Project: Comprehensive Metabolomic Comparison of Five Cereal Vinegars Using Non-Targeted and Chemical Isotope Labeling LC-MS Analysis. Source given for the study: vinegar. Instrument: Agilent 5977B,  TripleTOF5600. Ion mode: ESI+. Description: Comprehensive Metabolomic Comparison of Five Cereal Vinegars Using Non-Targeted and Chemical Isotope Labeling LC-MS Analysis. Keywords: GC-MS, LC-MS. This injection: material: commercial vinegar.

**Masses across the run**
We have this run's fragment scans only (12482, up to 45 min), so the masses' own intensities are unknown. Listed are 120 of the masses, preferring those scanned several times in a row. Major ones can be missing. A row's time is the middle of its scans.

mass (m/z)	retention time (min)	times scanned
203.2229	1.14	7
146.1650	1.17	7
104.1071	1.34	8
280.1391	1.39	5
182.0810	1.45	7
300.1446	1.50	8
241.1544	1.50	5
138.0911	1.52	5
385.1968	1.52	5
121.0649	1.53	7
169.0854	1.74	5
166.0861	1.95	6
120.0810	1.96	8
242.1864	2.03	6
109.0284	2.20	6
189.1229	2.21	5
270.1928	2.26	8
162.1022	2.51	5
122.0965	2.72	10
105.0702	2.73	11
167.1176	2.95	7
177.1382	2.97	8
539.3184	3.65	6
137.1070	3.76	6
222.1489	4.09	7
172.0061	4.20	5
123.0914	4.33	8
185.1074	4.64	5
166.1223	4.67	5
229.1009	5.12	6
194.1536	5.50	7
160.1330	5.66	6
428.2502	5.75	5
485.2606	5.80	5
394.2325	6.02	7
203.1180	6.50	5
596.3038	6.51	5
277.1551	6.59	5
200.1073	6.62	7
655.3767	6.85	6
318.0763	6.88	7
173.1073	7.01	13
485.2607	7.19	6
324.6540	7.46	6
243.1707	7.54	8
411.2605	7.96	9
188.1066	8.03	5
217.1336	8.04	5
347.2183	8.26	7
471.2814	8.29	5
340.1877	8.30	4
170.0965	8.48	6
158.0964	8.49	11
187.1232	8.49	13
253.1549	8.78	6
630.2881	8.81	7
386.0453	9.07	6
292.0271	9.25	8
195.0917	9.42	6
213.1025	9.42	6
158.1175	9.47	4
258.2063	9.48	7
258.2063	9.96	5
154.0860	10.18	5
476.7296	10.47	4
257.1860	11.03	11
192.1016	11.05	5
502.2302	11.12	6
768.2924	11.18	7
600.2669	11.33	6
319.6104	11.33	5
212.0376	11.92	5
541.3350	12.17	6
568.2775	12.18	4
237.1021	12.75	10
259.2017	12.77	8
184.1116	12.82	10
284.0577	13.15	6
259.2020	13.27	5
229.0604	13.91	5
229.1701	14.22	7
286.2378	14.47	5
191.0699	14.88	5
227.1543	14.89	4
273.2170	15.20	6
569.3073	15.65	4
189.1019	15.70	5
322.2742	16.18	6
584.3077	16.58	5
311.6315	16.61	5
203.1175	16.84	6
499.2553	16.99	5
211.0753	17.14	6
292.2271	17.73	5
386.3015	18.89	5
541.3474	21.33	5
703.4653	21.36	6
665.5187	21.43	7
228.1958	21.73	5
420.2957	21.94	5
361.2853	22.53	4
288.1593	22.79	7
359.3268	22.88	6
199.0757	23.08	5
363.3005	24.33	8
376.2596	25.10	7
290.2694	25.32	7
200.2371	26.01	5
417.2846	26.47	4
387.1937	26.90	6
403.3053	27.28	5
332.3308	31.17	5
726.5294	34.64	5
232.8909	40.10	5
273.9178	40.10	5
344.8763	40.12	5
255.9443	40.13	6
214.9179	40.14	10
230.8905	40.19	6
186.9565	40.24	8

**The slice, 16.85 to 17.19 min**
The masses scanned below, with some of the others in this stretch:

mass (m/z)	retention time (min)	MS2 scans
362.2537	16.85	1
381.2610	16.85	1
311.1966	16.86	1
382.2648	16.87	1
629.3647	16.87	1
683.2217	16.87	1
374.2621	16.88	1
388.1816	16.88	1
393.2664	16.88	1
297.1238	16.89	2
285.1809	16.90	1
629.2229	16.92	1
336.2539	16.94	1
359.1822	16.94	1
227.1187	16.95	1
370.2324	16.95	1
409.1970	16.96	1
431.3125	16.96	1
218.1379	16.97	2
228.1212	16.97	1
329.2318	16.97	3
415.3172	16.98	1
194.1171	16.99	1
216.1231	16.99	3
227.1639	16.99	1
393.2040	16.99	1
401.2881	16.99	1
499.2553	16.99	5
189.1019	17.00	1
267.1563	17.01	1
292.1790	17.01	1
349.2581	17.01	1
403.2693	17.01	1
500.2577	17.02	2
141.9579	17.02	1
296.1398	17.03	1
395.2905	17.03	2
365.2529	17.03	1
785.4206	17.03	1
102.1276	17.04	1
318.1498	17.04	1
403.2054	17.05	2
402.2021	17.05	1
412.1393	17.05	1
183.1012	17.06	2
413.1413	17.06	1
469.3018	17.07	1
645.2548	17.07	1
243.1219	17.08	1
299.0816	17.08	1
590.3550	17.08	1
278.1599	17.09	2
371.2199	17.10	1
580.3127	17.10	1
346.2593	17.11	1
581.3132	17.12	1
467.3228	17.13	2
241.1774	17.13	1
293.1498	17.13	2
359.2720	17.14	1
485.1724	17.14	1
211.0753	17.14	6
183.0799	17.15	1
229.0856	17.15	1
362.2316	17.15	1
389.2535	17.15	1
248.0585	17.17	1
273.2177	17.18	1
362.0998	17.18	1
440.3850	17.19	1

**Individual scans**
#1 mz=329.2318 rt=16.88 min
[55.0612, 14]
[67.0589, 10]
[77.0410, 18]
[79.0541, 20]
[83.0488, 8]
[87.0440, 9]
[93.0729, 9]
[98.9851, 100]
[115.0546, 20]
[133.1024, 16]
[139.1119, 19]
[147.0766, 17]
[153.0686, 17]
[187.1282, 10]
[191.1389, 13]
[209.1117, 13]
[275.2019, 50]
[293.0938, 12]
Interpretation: Ion formula probably C18H33O5+. Much of the strong signal is not assigned to this ion.

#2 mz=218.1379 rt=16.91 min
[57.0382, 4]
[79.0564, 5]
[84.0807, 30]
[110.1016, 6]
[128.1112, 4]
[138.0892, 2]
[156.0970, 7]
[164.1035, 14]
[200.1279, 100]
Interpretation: Ion formula probably C10H20NO4+. The call may need more than this one scan. Estimated probability 0.83.
Annotated peaks:
  m/z 84.0807 C5H10N+
  m/z 200.1279 C10H18NO3+ loss of H2O

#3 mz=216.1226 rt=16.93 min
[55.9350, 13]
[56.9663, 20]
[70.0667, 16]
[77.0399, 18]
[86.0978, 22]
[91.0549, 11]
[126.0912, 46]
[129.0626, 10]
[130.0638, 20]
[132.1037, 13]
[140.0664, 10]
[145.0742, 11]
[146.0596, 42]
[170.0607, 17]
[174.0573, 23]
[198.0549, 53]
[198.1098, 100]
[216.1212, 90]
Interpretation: Low-mass fragments fit 86.0978 C5H12N+. Commonly read as 86.0978 (leucine or isoleucine immonium), though other structures fit.

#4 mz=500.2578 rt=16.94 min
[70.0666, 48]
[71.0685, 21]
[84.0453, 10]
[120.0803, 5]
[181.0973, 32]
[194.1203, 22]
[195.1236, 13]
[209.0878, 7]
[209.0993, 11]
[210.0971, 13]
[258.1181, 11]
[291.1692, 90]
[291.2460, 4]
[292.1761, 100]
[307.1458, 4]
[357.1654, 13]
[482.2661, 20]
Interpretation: Ion C26H35N4O6+, likely [M+H]+ of C26H34N4O6; structure open. What was isolated is the M+1 isotope of that ion. Estimated probability 0.83.

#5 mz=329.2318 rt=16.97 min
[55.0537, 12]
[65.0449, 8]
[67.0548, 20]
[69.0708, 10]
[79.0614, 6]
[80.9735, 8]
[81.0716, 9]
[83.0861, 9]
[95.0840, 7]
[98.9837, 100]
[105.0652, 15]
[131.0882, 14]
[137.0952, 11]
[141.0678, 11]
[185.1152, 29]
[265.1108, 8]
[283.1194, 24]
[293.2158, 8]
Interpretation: Low-mass fragments fit 105.0652 C3H9N2O2+, 83.0861 C6H11+, 69.0708 C5H9+, 67.0548 C5H7+, 55.0537 C4H7+.

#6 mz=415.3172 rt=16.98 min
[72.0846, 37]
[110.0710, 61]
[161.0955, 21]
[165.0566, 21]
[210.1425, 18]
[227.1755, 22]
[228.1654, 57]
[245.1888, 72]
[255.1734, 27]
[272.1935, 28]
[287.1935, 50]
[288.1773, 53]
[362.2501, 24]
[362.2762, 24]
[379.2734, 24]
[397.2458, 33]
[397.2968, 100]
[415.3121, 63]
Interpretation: Low-mass fragments fit 110.0710 C5H8N3+. Commonly read as 110.0710 (histidine immonium), though other structures fit.

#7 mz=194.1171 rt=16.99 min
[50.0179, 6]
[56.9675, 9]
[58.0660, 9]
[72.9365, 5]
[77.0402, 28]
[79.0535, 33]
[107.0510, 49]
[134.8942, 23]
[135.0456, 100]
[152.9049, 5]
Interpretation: Ion formula probably C11H16NO2+. The call may need more than this one scan. Much of the strong signal is not assigned to this ion.

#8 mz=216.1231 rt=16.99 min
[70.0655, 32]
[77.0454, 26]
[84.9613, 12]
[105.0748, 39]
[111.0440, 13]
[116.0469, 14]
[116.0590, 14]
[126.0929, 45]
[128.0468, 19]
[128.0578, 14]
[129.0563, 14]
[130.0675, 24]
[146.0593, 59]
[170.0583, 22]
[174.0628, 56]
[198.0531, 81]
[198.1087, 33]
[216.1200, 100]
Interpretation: Neutral losses: C6H10O4 to 70.0655. Low-mass fragments fit 70.0655 C4H8N+. Commonly read as 70.0655 (proline immonium), though other structures fit.

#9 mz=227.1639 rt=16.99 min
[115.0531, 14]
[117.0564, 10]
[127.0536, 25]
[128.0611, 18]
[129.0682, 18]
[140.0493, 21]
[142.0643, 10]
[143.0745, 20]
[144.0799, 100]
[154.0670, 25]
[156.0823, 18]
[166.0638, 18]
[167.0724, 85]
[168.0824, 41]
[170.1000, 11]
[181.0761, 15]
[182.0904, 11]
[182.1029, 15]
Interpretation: No confident match or formula.

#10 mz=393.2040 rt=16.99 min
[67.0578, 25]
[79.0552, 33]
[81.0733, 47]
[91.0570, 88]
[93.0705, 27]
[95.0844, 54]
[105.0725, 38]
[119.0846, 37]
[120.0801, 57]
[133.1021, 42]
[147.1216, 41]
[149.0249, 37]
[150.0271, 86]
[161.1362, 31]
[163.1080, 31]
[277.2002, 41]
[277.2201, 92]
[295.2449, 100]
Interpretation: Low-mass fragments fit 163.1080 C6H15N2O3+, 133.1021 C10H13+, 93.0705 C7H9+, 79.0552 C6H7+.

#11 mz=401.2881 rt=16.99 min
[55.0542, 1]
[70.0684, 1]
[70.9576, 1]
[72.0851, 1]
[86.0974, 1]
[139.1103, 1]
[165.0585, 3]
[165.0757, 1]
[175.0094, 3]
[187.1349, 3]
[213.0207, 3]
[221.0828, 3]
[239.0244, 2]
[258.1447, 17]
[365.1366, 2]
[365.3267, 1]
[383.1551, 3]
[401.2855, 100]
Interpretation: Ion formula probably C18H37N6O4+. The call may need more than this one scan. Estimated probability 0.56.
Annotated peaks:
  m/z 55.0542 C4H7+
  m/z 86.0974 C5H12N+
  m/z 165.0585 C12H7N+•
  m/z 187.1349 C13H17N+•
  m/z 258.1447 C11H20N3O4+
  m/z 401.2855 C18H37N6O4+ (precursor)

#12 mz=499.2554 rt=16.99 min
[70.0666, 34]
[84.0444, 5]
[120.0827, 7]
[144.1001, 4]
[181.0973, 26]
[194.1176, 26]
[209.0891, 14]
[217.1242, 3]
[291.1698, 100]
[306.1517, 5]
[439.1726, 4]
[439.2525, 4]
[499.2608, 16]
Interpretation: Ion C26H35N4O6+, likely [M+H]+ of C26H34N4O6; structure open. Estimated probability 0.92.
Possible structures for C26H34N4O6 [M+H]+ (probability):
  CCOC(=O)C(Cc1ccccc1)NC(=O)C1CCCN1C(=O)C1CCCN1C(=O)C1CCC(=O)N1 (in silico): 10%
  other: 90%
Annotated peaks:
  m/z 84.0444 C4H6NO+
  m/z 181.0973 C9H13N2O2+
  m/z 194.1176 C11H16NO2+
  m/z 209.0891 C5H13N4O5+
  m/z 291.1698 C16H23N2O3+
  m/z 306.1517 C20H20NO2+
  m/z 499.2608 C26H35N4O6+ (precursor)

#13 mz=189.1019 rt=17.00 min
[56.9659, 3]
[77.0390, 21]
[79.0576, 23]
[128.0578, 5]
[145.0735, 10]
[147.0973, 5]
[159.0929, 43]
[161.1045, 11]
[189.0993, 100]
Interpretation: Neutral losses: CH2O to 159.0929. Low-mass fragments fit 77.0390 C6H5+.

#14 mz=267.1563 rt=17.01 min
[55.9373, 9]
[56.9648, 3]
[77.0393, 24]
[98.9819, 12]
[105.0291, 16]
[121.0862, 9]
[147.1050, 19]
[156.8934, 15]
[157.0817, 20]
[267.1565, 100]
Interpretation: Low-mass fragments fit 121.0862 C5H13O3+.

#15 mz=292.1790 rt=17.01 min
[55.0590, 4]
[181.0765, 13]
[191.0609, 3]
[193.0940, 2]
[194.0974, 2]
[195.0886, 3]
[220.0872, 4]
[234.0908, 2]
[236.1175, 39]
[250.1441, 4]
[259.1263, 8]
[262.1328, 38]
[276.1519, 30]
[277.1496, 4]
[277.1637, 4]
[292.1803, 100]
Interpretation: Neutral losses: C4H8 to 236.1175. Formula candidates: C19H22N3+ 0.30.

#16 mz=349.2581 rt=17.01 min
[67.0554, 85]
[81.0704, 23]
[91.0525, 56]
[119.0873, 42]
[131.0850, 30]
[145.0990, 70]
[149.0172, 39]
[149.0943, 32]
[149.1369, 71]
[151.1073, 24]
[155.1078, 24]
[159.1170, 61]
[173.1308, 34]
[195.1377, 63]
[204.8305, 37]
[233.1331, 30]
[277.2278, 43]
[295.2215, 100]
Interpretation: Low-mass fragments fit 159.1170 C12H15+, 81.0704 C6H9+, 67.0554 C5H7+.

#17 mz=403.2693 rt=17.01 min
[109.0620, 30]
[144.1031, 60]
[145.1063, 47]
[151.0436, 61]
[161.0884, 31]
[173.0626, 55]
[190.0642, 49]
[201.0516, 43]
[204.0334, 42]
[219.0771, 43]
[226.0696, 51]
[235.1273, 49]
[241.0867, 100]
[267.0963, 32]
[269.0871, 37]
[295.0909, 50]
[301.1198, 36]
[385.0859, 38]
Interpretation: Low-mass fragments fit 144.1031 C7H14NO2+.

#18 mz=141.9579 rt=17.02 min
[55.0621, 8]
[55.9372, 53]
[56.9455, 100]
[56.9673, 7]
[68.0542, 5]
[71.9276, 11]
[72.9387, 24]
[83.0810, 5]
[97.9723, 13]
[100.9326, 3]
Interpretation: Likely inorganic or metal-containing ion. Estimated probability 0.80.

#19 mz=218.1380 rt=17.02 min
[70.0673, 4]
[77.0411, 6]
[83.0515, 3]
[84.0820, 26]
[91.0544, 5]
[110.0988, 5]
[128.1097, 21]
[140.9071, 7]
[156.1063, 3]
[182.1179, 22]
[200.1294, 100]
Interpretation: Composition C10H20NO4+; not identified further. Estimated probability 1.00.
Annotated peaks:
  m/z 84.0820 C5H10N+
  m/z 91.0544 C7H7+
  m/z 182.1179 C10H16NO2+ loss of 2 H2O
  m/z 200.1294 C10H18NO3+ loss of H2O

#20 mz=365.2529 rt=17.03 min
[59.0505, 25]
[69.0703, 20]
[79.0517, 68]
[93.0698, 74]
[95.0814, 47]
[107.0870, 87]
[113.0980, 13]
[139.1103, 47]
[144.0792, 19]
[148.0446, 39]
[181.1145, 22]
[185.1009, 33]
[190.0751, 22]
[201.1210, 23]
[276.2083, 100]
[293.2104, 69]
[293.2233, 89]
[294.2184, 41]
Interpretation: Low-mass fragments fit 93.0698 C7H9+, 69.0703 C5H9+.

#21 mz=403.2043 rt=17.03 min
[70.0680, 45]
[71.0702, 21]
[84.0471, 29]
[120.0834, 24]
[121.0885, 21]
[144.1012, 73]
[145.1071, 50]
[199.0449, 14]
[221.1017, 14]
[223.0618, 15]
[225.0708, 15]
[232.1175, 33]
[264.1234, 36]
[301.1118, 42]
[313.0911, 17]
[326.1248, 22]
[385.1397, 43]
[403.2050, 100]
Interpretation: Unknown.

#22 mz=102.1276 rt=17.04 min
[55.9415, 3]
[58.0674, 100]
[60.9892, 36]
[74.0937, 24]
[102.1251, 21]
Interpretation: Composition C6H16N+; not identified further. Much of the strong signal is not assigned to this ion.

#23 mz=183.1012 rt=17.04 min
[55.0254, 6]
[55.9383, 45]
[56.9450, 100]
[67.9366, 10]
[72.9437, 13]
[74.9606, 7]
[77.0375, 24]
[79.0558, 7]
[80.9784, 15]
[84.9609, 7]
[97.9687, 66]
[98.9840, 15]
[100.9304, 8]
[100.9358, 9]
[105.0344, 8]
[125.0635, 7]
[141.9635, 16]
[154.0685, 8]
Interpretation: Ion formula probably C10H15O3+. The call may need more than this one scan. Much of the strong signal is not assigned to this ion.

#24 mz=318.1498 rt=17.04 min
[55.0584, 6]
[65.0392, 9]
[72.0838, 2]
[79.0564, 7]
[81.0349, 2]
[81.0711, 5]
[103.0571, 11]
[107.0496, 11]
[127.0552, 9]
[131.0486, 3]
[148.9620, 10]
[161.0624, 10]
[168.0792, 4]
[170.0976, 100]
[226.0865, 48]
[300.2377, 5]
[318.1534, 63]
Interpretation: Formula candidates: C18H21FNO3+ 0.86; C18H24NO2S+ 0.10. Top candidate: [M+H]+ of C18H20FNO3. Assuming C18H21FNO3+: fragments: 161.0624 C7H10FO3+, 81.0711 C6H9+, 79.0564 C3H8FO+.

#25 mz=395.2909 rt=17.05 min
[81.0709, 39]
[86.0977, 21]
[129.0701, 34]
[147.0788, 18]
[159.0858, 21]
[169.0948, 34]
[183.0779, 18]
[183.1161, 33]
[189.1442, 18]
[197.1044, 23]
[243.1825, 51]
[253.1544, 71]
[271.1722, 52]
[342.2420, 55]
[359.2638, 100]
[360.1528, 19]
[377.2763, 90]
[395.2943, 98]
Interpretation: Ion formula probably C22H39N2O4+.

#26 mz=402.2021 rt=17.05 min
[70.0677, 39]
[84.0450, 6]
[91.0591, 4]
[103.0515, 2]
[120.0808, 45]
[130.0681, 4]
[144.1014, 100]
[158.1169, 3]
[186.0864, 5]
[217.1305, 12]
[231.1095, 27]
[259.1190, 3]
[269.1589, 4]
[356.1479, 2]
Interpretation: Ion formula probably C21H28N3O5+. Estimated probability 0.69.
Annotated peaks:
  m/z 84.0450 C4H6NO+
  m/z 120.0808 C8H10N+
  m/z 144.1014 C7H14NO2+

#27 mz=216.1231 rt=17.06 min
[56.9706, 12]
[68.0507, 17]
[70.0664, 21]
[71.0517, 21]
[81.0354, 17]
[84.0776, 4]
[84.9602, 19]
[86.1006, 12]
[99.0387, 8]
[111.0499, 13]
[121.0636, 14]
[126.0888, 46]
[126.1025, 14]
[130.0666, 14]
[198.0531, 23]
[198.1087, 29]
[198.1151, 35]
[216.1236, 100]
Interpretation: Ion formula probably C10H18NO4+.

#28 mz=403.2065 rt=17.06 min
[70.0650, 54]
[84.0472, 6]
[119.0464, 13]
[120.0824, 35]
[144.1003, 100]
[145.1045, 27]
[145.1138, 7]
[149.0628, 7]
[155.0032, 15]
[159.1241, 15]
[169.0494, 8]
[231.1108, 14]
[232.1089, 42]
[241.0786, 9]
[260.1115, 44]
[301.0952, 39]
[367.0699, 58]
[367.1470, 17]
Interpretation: Low-mass fragments fit 159.1241 C6H15N4O+, 70.0650 C4H8N+. Commonly read as 70.0650 (proline immonium), though other structures fit.

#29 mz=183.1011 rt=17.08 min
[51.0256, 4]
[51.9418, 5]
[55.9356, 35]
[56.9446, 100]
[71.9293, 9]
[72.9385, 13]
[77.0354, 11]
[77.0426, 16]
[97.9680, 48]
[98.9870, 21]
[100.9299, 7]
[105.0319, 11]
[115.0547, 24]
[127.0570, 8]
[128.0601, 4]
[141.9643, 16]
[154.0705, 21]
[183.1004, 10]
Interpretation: Ion formula probably C10H15O3+. The call may need more than this one scan. Much of the strong signal is not assigned to this ion.

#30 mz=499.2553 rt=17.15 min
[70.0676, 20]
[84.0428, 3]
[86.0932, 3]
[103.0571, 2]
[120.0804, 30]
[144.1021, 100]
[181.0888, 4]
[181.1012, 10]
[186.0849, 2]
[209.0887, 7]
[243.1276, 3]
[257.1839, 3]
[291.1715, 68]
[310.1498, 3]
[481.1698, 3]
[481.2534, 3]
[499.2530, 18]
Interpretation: Ion C26H35N4O6+, likely [M+H]+ of C26H34N4O6; structure open. Estimated probability 0.80.
Possible structures for C26H34N4O6 [M+H]+ (probability):
  CCOC(=O)C1CCCN1C(=O)C(Cc1ccccc1)NC(=O)C1CCCN1C(=O)C1CCC(=O)N1 (in silico): 13%
  other: 87%
Annotated peaks:
  m/z 120.0804 C8H10N+
  m/z 144.1021 C7H14NO2+
  m/z 181.1012 C14H13+
  m/z 209.0887 C5H13N4O5+
  m/z 291.1715 C16H23N2O3+
  m/z 499.2530 C26H35N4O6+ (precursor)

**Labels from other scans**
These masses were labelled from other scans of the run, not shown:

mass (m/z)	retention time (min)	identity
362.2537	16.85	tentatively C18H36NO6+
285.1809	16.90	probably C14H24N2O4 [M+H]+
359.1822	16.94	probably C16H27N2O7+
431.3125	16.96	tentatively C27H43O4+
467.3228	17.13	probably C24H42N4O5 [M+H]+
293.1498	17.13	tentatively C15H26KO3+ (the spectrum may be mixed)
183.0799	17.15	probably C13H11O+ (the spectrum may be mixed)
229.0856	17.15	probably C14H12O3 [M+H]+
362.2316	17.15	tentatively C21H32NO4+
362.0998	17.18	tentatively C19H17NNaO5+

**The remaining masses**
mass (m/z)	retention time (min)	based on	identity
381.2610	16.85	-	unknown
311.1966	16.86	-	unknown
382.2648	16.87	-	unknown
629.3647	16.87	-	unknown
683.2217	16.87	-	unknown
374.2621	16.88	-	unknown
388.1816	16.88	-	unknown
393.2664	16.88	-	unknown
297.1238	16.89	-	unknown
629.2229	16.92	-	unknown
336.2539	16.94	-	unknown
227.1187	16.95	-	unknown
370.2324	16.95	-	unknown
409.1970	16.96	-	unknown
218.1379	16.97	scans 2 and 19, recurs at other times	tentatively C10H20NO4+ (perhaps background, or a peak's tail)
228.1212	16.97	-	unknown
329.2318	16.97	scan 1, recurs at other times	tentatively C18H33O5+ (the spectrum may be mixed) (perhaps background, or a peak's tail)
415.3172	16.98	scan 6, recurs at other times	unknown (perhaps background, or a peak's tail)
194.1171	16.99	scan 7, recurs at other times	tentatively C11H16NO2+ (the spectrum may be mixed) (perhaps background, or a peak's tail)
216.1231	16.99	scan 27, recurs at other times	tentatively C10H18NO4+ (perhaps background, or a peak's tail)
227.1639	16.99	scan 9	unknown
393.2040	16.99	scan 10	unknown
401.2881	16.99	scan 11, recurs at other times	tentatively C18H37N6O4+ (perhaps background, or a peak's tail)
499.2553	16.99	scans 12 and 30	probably C26H34N4O6 [M+H]+
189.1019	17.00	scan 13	unknown
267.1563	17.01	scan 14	unknown
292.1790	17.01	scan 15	unknown
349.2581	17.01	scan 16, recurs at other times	unknown (perhaps background, or a peak's tail)
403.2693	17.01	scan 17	unknown
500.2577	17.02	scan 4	perhaps an isotope peak of C26H35N4O6+
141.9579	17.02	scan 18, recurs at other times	probably an inorganic or metal-containing ion (perhaps background, or a peak's tail)
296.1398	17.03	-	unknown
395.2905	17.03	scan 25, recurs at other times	tentatively C22H39N2O4+ (perhaps background, or a peak's tail)
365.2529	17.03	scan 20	unknown
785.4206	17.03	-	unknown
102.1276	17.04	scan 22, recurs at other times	probably C6H16N+ (the spectrum may be mixed) (perhaps background, or a peak's tail)
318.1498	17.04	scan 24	unknown
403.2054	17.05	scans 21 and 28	unknown
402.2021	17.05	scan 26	tentatively C21H28N3O5+
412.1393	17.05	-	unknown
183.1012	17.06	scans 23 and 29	tentatively C10H15O3+ (the spectrum may be mixed)
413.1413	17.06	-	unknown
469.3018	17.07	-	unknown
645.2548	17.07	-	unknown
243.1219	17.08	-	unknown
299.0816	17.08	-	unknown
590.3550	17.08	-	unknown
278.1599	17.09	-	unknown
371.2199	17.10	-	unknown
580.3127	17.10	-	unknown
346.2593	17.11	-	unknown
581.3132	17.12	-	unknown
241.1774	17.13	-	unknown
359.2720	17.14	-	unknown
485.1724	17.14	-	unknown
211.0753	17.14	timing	probably [M+H-H2O]+ of the molecule that gives 229.0856 (C14H12O3)
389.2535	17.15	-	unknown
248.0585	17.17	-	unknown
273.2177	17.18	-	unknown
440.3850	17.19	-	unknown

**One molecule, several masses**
- At 17.15 min, 2 masses probably come from one molecule, C14H12O3: 229.0856 [M+H]+ and 211.0753 [M+H-H2O]+.